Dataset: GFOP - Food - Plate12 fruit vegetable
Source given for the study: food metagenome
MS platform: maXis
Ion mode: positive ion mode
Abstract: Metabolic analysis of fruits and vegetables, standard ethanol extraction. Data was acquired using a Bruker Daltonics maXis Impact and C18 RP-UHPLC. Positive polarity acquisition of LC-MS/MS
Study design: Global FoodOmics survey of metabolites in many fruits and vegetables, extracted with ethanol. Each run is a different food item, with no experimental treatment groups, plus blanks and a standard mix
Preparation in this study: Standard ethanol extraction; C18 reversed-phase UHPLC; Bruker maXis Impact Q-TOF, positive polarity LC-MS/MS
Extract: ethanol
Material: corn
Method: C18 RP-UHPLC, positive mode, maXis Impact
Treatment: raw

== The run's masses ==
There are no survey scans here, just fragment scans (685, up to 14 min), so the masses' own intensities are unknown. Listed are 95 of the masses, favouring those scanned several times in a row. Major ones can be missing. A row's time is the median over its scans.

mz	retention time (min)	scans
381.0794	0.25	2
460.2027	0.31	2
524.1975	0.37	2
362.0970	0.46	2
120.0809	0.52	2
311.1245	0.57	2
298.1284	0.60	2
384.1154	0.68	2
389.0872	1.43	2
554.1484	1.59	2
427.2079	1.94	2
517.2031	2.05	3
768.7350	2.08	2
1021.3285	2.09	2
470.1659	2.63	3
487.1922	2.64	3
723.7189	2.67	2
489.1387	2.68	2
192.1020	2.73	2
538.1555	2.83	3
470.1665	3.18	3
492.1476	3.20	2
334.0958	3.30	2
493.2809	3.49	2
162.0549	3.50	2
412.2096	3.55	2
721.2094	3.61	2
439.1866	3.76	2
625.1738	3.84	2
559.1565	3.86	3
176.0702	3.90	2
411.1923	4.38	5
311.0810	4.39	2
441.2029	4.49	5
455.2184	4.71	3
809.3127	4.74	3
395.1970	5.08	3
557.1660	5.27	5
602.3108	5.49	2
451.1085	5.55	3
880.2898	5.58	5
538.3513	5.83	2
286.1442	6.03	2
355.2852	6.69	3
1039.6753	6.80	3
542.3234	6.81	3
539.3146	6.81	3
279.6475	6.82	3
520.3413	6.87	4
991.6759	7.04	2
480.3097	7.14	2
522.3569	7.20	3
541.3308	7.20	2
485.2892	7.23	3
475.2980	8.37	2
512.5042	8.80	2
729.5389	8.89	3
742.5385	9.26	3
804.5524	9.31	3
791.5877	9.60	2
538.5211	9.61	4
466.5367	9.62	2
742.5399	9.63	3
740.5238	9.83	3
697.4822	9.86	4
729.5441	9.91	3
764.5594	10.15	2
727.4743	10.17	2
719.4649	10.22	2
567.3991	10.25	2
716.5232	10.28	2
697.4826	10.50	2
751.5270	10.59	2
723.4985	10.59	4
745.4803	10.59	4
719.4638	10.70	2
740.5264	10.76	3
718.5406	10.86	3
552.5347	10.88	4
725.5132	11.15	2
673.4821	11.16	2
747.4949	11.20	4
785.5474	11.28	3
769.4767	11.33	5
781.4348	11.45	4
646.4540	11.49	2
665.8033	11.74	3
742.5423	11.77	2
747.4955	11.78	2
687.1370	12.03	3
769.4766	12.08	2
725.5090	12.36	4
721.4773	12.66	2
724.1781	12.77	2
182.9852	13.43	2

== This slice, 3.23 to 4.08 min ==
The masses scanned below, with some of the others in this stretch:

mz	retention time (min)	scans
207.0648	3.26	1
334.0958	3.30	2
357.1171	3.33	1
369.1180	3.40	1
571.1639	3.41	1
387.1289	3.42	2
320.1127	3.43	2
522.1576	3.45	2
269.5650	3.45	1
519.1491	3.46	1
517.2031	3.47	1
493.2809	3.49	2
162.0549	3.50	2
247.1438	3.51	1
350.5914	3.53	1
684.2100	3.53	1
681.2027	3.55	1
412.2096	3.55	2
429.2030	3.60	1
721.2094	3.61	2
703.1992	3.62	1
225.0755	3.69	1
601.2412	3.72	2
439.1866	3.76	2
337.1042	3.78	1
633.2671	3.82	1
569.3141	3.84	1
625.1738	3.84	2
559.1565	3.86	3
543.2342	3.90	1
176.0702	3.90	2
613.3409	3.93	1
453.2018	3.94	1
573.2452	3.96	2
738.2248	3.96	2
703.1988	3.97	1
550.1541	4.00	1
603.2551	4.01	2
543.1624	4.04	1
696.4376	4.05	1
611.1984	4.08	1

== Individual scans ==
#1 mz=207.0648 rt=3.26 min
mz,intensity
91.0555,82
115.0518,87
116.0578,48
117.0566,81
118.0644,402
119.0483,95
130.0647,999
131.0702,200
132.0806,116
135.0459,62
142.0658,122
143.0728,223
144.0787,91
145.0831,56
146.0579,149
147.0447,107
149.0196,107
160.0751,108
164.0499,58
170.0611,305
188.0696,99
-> Ion formula probably C11H11O4+. Some main peaks are unassigned, so the spectrum may be mixed.

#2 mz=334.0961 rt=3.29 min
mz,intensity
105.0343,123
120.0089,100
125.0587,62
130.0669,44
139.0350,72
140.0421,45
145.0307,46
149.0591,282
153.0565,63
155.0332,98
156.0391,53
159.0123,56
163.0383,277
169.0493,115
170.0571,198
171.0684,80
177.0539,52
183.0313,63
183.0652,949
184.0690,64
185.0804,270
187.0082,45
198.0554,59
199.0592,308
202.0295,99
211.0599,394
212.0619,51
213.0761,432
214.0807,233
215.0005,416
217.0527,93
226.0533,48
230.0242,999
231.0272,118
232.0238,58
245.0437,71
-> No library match. Formula candidates: C13H20NO7S+, score 0.28.

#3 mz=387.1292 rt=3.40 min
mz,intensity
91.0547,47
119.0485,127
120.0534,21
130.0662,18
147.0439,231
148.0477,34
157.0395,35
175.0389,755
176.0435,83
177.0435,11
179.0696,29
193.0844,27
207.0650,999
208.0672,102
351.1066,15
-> C17H23O10+; most likely C17H22O10 as [M+H]+. No structure assigned. (p = 0.99). Likely class: Cinnamic acids and derivatives.
Assigned peaks: 91.0547 C7H7+; 119.0485 C8H7O+; 147.0439 C9H7O2+; 175.0389 C10H7O3+; 207.0650 C11H11O4+
Candidates for C17H22O10 [M+H]+, with the chance of each: 0.11 COc1cc(C=CC(=O)OCC2OC(O)C(O)C(O)C2O)cc(OC)c1O; 0.10 Sinapoylhexoside, COc1cc(C=CC(=O)OC2OC(CO)C(O)C(O)C2O)cc(OC)c1O; 0.79 none of these

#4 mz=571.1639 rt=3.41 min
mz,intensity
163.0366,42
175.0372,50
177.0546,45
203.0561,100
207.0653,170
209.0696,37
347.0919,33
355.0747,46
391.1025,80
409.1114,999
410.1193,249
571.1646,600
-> [M+Na]+ of C23H32O15; probably Sibiricose A6, COc1cc(C=CC(=O)OC2C(O)C(CO)OC2(CO)OC2OC(CO)C(O)C(O)C2O)cc(OC)c1O or a near isomer. (p = 0.89).
Assigned peaks: 163.0366 C7H8NaO3+; 175.0372 C8H8NaO3+; 177.0546 C10H9O3+; 203.0561 C8H11O6+; 207.0653 C11H11O4+; 391.1025 C17H20NaO9+; 409.1114 C17H22NaO10+; 571.1646 precursor

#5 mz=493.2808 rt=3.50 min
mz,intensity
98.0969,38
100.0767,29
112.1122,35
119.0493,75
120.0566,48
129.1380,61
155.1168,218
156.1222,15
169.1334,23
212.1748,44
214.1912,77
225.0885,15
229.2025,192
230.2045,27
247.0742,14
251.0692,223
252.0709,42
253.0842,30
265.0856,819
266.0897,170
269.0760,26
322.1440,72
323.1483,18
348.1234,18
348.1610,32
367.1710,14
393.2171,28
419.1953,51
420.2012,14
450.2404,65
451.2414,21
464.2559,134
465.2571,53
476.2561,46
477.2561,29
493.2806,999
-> Tentatively O=C1C2c3cc(ccc3OC2c2ccc(O)cc2)C2CC(O)=NCCCN1CCCCNCCCN2 or a related isomer (C28H36N4O4, [M+H]+). (p = 0.51).
Assigned peaks: 98.0969 C6H12N+; 112.1122 C7H14N+; 119.0493 C8H7O+; 120.0566 C6H6N3+; 129.1380 C7H17N2+; 212.1748 C11H22N3O+; 214.1912 C11H24N3O+; 229.2025 C11H25N4O+; 265.0856 C17H13O3+; 322.1440 C20H20NO3+; 419.1953 C25H27N2O4+ loss of C3H10N2; 450.2404 C26H32N3O4+ loss of C2H5N; 464.2559 C27H34N3O4+ loss of CH3N; 476.2561 C28H34N3O4+ loss of NH3; 493.2806 precursor
Candidates for C28H36N4O4 [M+H]+, with the chance of each: 0.35 O=C1C2c3cc(ccc3OC2c2ccc(O)cc2)C2CC(O)=NCCCN1CCCCNCCCN2; 0.12 O=C1CC2NCCCNCCCCN(CCCN1)C(=O)C=Cc1ccc(O)c(c1)Oc1ccc2cc1; 0.11 O=C1CC2NCCCNCCCCN(CCCN1)C(=O)C1c3c(cccc32)OC1c1ccc(O)cc1; 0.06 O=C1CC2NCCCCNCCCN(CCCN1)C(=O)C1c3cc2ccc3OC1c1ccc(O)cc1; 0.36 none of these

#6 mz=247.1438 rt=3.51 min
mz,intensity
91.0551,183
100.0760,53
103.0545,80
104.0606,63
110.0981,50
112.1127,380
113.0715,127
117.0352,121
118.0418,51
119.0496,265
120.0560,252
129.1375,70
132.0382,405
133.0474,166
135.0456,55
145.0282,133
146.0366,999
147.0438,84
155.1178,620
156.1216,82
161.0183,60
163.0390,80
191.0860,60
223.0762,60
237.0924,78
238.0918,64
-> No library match. Formula: undetermined. By mass alone: 113.0715 C5H9N2O+, 112.1127 C7H14N+, 103.0545 C8H7+, 91.0551 C7H7+. Commonly read as 91.0551 (benzyl or tropylium), though other structures fit.

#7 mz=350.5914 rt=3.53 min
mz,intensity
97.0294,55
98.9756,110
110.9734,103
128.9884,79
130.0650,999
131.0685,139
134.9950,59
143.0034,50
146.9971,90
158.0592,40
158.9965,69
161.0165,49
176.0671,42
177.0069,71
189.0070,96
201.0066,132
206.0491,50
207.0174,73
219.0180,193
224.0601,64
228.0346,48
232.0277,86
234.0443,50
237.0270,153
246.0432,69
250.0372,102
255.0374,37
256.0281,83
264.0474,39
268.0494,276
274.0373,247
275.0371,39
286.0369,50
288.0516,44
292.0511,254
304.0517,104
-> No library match. Formula: undetermined. By mass alone: 130.0650 C9H8N+, 97.0294 C5H5O2+. Commonly read as 130.0650 (indole methylene), though other structures fit.

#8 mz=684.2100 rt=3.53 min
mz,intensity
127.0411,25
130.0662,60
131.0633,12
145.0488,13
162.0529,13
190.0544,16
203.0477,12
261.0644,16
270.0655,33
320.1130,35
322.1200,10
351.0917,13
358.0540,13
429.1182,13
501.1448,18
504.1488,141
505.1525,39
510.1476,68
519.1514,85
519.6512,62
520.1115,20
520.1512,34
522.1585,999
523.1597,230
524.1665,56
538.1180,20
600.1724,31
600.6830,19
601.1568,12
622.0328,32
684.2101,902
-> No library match. Formula: undetermined. Neutral losses: C6H10O5 to 522.1585, C6H12O6 to 504.1488. By mass alone: 130.0662 C9H8N+.

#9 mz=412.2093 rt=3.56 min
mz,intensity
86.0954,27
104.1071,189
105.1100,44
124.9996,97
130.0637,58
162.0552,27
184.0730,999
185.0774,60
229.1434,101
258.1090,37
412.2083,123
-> A weak lead: LPC 9:1;O, C17H34NO8P, [M+H]+. (p = 0.51).
Assigned peaks: 104.1071 C5H14NO+; 124.9996 C2H6O4P+; 184.0730 C5H15NO4P+; 229.1434 C12H21O4+; 412.2083 precursor

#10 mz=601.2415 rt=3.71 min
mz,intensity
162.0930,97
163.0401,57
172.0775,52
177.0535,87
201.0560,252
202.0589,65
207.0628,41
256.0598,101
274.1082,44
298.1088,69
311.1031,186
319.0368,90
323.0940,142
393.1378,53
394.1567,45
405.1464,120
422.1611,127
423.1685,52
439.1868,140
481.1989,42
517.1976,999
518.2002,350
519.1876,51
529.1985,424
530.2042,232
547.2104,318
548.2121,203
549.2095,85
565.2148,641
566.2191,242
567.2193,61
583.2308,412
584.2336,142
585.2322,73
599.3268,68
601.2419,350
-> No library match. Formula: undetermined. Neutral losses: H2O to 583.2308, 3 H2O to 547.2104, C6H10O5 to 439.1868.

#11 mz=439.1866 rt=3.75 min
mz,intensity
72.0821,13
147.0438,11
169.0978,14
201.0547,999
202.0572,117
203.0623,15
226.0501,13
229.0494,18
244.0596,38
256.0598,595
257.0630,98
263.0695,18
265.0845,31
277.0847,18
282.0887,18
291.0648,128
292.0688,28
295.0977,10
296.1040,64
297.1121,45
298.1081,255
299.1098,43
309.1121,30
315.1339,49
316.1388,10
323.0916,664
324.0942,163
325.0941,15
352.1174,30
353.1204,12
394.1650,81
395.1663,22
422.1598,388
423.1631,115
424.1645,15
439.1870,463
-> C24H27N2O6+; most likely C24H26N2O6 as [M+H]+. No structure assigned. (p = 0.85).
Assigned peaks: 201.0547 C12H9O3+; 256.0598 C14H10NO4+; 291.0648 C18H11O4+; 297.1121 C18H17O4+; 298.1081 C17H16NO4+; 315.1339 C17H19N2O4+; 323.0916 C19H15O5+; 394.1650 C23H24NO5+ loss of CH3NO; 422.1598 C24H24NO6+ loss of NH3; 439.1870 precursor

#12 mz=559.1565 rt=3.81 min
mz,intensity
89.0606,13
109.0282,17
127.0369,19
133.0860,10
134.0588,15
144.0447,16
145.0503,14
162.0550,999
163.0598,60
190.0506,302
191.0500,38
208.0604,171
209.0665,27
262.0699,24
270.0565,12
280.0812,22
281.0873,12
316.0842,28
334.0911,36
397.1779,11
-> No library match. Formula candidates: C26H27N2O12+, score 0.11.

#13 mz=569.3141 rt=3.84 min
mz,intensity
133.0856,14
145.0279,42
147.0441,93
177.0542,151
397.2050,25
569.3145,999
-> Likely dodecaethylene glycol, OCCOCCOCCOCCOCCOCCOCCOCCOCCOCCOCCOCCO (C24H50O13, [M+Na]+). This ion alone may not settle the call. (p = 0.71).
Assigned peaks: 133.0856 C6H13O3+; 145.0279 C9H5O2+; 147.0441 C9H7O2+; 177.0542 C10H9O3+; 397.2050 C17H33O10+; 569.3145 precursor

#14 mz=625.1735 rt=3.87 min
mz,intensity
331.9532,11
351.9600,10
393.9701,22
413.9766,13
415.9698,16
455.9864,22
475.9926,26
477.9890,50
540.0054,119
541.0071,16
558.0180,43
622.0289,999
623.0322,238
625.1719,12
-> Ion formula C28H33O16+; adduct and structure open. Some main peaks are unassigned, so the spectrum may be mixed.

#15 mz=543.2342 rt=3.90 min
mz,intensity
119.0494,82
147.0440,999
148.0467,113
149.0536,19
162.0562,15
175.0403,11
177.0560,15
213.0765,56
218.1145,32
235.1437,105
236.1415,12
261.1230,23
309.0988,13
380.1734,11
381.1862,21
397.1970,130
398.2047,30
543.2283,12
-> Ion formula probably C28H35N2O9+. (p = 0.56).
Assigned peaks: 119.0494 C8H7O+; 147.0440 C9H7O2+; 213.0765 C10H13O5+; 235.1437 C13H19N2O2+; 397.1970 C19H29N2O7+; 543.2283 precursor

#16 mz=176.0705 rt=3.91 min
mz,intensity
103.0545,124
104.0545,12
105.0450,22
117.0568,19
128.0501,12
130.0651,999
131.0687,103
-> Likely Indole-3-acetic acid, O=C(O)Cc1c[nH]c2ccccc12 (C10H9NO2, [M+H]+). (p = 0.71). Likely class: Indoles and derivatives.
Assigned peaks: 103.0545 C8H7+ loss of C2H3NO2; 130.0651 C9H8N+ indolylmethyl (quinolinium)
Candidates for C10H9NO2 [M+H]+, with the chance of each: 0.71 Indole-3-acetic acid, O=C(O)Cc1c[nH]c2ccccc12; 0.29 none of these

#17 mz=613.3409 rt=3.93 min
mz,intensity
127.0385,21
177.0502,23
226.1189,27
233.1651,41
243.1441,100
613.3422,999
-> Ion formula C26H54NaO14+; adduct and structure open. This ion alone may not settle the call.

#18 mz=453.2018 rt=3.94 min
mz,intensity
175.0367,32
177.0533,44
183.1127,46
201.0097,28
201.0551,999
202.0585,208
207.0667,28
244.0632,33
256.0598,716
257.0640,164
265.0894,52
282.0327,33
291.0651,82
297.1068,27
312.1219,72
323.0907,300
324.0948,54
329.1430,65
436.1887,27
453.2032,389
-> C25H29N2O6+; most likely C25H28N2O6 as [M+H]+. No structure assigned. (p = 0.74).
Assigned peaks: 183.1127 C9H15N2O2+; 201.0551 C12H9O3+; 256.0598 C14H10NO4+; 291.0651 C18H11O4+; 312.1219 C18H18NO4+; 323.0907 C19H15O5+; 453.2032 precursor

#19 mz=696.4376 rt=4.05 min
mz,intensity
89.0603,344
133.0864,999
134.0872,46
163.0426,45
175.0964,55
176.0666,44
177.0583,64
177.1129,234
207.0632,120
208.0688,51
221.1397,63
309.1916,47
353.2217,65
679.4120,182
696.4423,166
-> Likely HO-PEG15-OH, OCCOCCOCCOCCOCCOCCOCCOCCOCCOCCOCCOCCOCCOCCOCCO (C30H62O16, [M+NH4]+). (p = 0.73). Likely class: Organooxygen compounds.
Assigned peaks: 89.0603 C4H9O2+; 133.0864 C6H13O3+; 175.0964 C8H15O4+; 177.1129 C8H17O4+; 221.1397 C10H21O5+; 309.1916 C14H29O7+; 679.4120 C30H63O16+ loss of NH3; 696.4423 precursor
Candidates for C30H62O16 [M+NH4]+, with the chance of each: 0.73 HO-PEG15-OH, OCCOCCOCCOCCOCCOCCOCCOCCOCCOCCOCCOCCOCCOCCOCCO; 0.27 none of these

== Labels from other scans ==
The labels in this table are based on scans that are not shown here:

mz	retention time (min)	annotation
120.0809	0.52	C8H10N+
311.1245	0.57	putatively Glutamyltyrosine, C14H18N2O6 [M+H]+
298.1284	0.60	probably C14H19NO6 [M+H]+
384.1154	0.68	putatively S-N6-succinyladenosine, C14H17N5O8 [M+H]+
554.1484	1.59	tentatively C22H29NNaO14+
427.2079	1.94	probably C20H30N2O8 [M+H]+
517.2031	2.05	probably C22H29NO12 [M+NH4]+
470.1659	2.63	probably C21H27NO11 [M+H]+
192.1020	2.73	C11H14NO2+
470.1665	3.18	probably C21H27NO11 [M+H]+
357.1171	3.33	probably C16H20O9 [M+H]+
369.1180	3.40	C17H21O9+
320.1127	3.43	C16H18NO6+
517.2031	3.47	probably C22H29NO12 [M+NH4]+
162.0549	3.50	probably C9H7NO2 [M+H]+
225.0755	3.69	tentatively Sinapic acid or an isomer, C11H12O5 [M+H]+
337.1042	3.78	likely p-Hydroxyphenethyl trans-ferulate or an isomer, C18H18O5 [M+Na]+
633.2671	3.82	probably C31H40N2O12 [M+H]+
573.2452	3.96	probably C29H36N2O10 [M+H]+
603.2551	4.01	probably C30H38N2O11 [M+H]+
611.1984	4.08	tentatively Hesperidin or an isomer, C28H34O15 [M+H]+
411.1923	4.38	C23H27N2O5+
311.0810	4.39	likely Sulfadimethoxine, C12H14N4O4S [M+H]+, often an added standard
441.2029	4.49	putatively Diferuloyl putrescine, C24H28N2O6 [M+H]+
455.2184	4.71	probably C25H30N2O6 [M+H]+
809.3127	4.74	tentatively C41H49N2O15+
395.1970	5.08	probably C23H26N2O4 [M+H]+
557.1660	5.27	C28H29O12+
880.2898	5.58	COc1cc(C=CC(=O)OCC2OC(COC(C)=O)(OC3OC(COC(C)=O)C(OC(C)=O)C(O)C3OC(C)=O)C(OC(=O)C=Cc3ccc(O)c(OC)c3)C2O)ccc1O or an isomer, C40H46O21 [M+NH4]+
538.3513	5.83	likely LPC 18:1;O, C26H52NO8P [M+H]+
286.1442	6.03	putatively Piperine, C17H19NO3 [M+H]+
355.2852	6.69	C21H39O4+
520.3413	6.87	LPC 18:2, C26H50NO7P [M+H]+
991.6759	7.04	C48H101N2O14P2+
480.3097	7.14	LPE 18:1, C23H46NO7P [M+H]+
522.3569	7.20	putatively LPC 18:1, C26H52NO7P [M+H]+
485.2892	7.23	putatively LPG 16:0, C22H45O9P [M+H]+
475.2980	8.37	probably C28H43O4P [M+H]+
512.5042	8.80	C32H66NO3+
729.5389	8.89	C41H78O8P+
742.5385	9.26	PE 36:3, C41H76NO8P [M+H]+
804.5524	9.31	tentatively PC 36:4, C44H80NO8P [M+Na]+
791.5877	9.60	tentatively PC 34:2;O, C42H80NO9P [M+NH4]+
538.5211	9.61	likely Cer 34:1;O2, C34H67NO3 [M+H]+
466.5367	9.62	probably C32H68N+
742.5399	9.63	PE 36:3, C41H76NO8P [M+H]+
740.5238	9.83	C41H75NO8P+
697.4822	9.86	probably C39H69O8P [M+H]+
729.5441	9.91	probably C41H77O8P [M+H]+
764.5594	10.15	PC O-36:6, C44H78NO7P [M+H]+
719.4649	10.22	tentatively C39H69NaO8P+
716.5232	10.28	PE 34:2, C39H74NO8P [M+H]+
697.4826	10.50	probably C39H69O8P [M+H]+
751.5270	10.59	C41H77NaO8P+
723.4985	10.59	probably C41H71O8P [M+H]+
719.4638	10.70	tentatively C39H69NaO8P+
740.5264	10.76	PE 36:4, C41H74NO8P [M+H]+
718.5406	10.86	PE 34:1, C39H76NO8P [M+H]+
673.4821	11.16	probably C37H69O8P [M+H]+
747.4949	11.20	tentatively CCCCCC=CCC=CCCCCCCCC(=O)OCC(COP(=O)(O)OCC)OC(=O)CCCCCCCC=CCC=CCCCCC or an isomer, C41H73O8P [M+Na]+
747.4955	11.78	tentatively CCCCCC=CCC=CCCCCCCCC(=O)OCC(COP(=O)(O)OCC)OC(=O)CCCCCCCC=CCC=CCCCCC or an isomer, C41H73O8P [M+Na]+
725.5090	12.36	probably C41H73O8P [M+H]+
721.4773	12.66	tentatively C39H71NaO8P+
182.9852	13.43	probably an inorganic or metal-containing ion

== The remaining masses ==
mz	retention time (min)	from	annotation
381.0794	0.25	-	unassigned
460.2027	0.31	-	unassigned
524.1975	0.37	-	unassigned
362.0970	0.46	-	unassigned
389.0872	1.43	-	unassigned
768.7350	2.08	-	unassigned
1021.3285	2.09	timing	probably [2M+Na]+ of the molecule that gives 517.2031 (C22H29NO12)
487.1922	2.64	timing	probably [M+NH4]+ of the molecule that gives 470.1659 (C21H27NO11)
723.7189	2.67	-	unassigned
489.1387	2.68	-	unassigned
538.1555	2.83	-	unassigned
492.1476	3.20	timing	probably [M+Na]+ of the molecule that gives 470.1665 (C21H27NO11)
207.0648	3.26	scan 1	tentatively C11H11O4+ (the spectrum may be mixed)
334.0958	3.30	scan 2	unassigned
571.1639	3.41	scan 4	likely Sibiricose A6 or an isomer, C23H32O15 [M+Na]+
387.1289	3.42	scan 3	probably C17H22O10 [M+H]+
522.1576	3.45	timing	probably [M+Na]+ of the molecule that gives 517.2031 (C22H29NO12)
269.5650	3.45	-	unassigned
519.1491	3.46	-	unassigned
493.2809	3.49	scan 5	tentatively O=C1C2c3cc(ccc3OC2c2ccc(O)cc2)C2CC(O)=NCCCN1CCCCNCCCN2 or an isomer, C28H36N4O4 [M+H]+
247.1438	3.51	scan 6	unassigned
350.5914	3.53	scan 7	unassigned
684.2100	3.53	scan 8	unassigned
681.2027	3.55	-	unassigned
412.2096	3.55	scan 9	tentatively LPC 9:1;O, C17H34NO8P [M+H]+
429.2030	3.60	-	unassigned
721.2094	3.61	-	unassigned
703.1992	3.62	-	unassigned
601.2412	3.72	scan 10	unassigned
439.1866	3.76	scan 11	probably C24H26N2O6 [M+H]+
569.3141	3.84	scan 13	likely dodecaethylene glycol, C24H50O13 [M+Na]+, usually a lab contaminant
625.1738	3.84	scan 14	probably C28H33O16+ (the spectrum may be mixed)
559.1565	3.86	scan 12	unassigned
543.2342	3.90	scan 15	tentatively C28H35N2O9+
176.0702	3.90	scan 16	likely Indole-3-acetic acid, C10H9NO2 [M+H]+
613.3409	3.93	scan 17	probably C26H54NaO14+
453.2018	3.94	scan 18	probably C25H28N2O6 [M+H]+
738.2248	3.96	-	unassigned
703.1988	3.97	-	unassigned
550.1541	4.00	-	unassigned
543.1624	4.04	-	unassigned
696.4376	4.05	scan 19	likely HO-PEG15-OH, C30H62O16 [M+NH4]+, usually a lab contaminant
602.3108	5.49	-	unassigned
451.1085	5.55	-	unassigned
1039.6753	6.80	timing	probably [2M+H]+ of the molecule that gives 520.3413 (LPC 18:2)
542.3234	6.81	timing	probably [M+Na]+ of the molecule that gives 520.3413 (LPC 18:2)
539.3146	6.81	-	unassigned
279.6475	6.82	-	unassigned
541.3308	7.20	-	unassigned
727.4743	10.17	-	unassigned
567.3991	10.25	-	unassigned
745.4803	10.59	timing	probably [M+Na]+ of the molecule that gives 723.4985 (C41H71O8P)
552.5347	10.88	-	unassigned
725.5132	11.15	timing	probably [M+H]+ of the molecule that gives 747.4949 (C41H73O8P)
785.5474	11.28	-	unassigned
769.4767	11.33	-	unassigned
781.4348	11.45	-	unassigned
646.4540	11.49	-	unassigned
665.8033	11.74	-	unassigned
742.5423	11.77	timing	probably [M+NH4]+ of the molecule that gives 747.4955 (C41H73O8P)
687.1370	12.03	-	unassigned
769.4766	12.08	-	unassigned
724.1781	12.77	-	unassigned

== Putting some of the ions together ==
- At 2.05 min, 2 masses probably come from one molecule, C22H29NO12: 517.2031 [M+NH4]+ and 1021.3285 [2M+Na]+.
- At 2.63 min, 2 masses probably come from one molecule, C21H27NO11: 470.1659 [M+H]+ and 487.1922 [M+NH4]+.
- At 3.18 min, 2 masses probably come from one molecule, C21H27NO11: 470.1665 [M+H]+ and 492.1476 [M+Na]+.
- At 3.47 min, 2 masses probably come from one molecule, C22H29NO12: 517.2031 [M+NH4]+ and 522.1576 [M+Na]+.
- At 6.87 min, 3 masses probably come from one molecule, LPC 18:2 (C26H50NO7P): 520.3413 [M+H]+, 542.3234 [M+Na]+ and 1039.6753 [2M+H]+.
- At 10.59 min, 2 masses probably come from one molecule, C41H71O8P: 723.4985 [M+H]+ and 745.4803 [M+Na]+.
- At 11.20 min, 2 masses probably come from one molecule, tentatively CCCCCC=CCC=CCCCCCCCC(=O)OCC(COP(=O)(O)OCC)OC(=O)CCCCCCCC=CCC=CCCCCC or an isomer (C41H73O8P): 747.4949 [M+Na]+ and 725.5132 [M+H]+.
- At 11.78 min, 2 masses probably come from one molecule, tentatively CCCCCC=CCC=CCCCCCCCC(=O)OCC(COP(=O)(O)OCC)OC(=O)CCCCCCCC=CCC=CCCCCC or an isomer (C41H73O8P): 747.4955 [M+Na]+ and 742.5423 [M+NH4]+.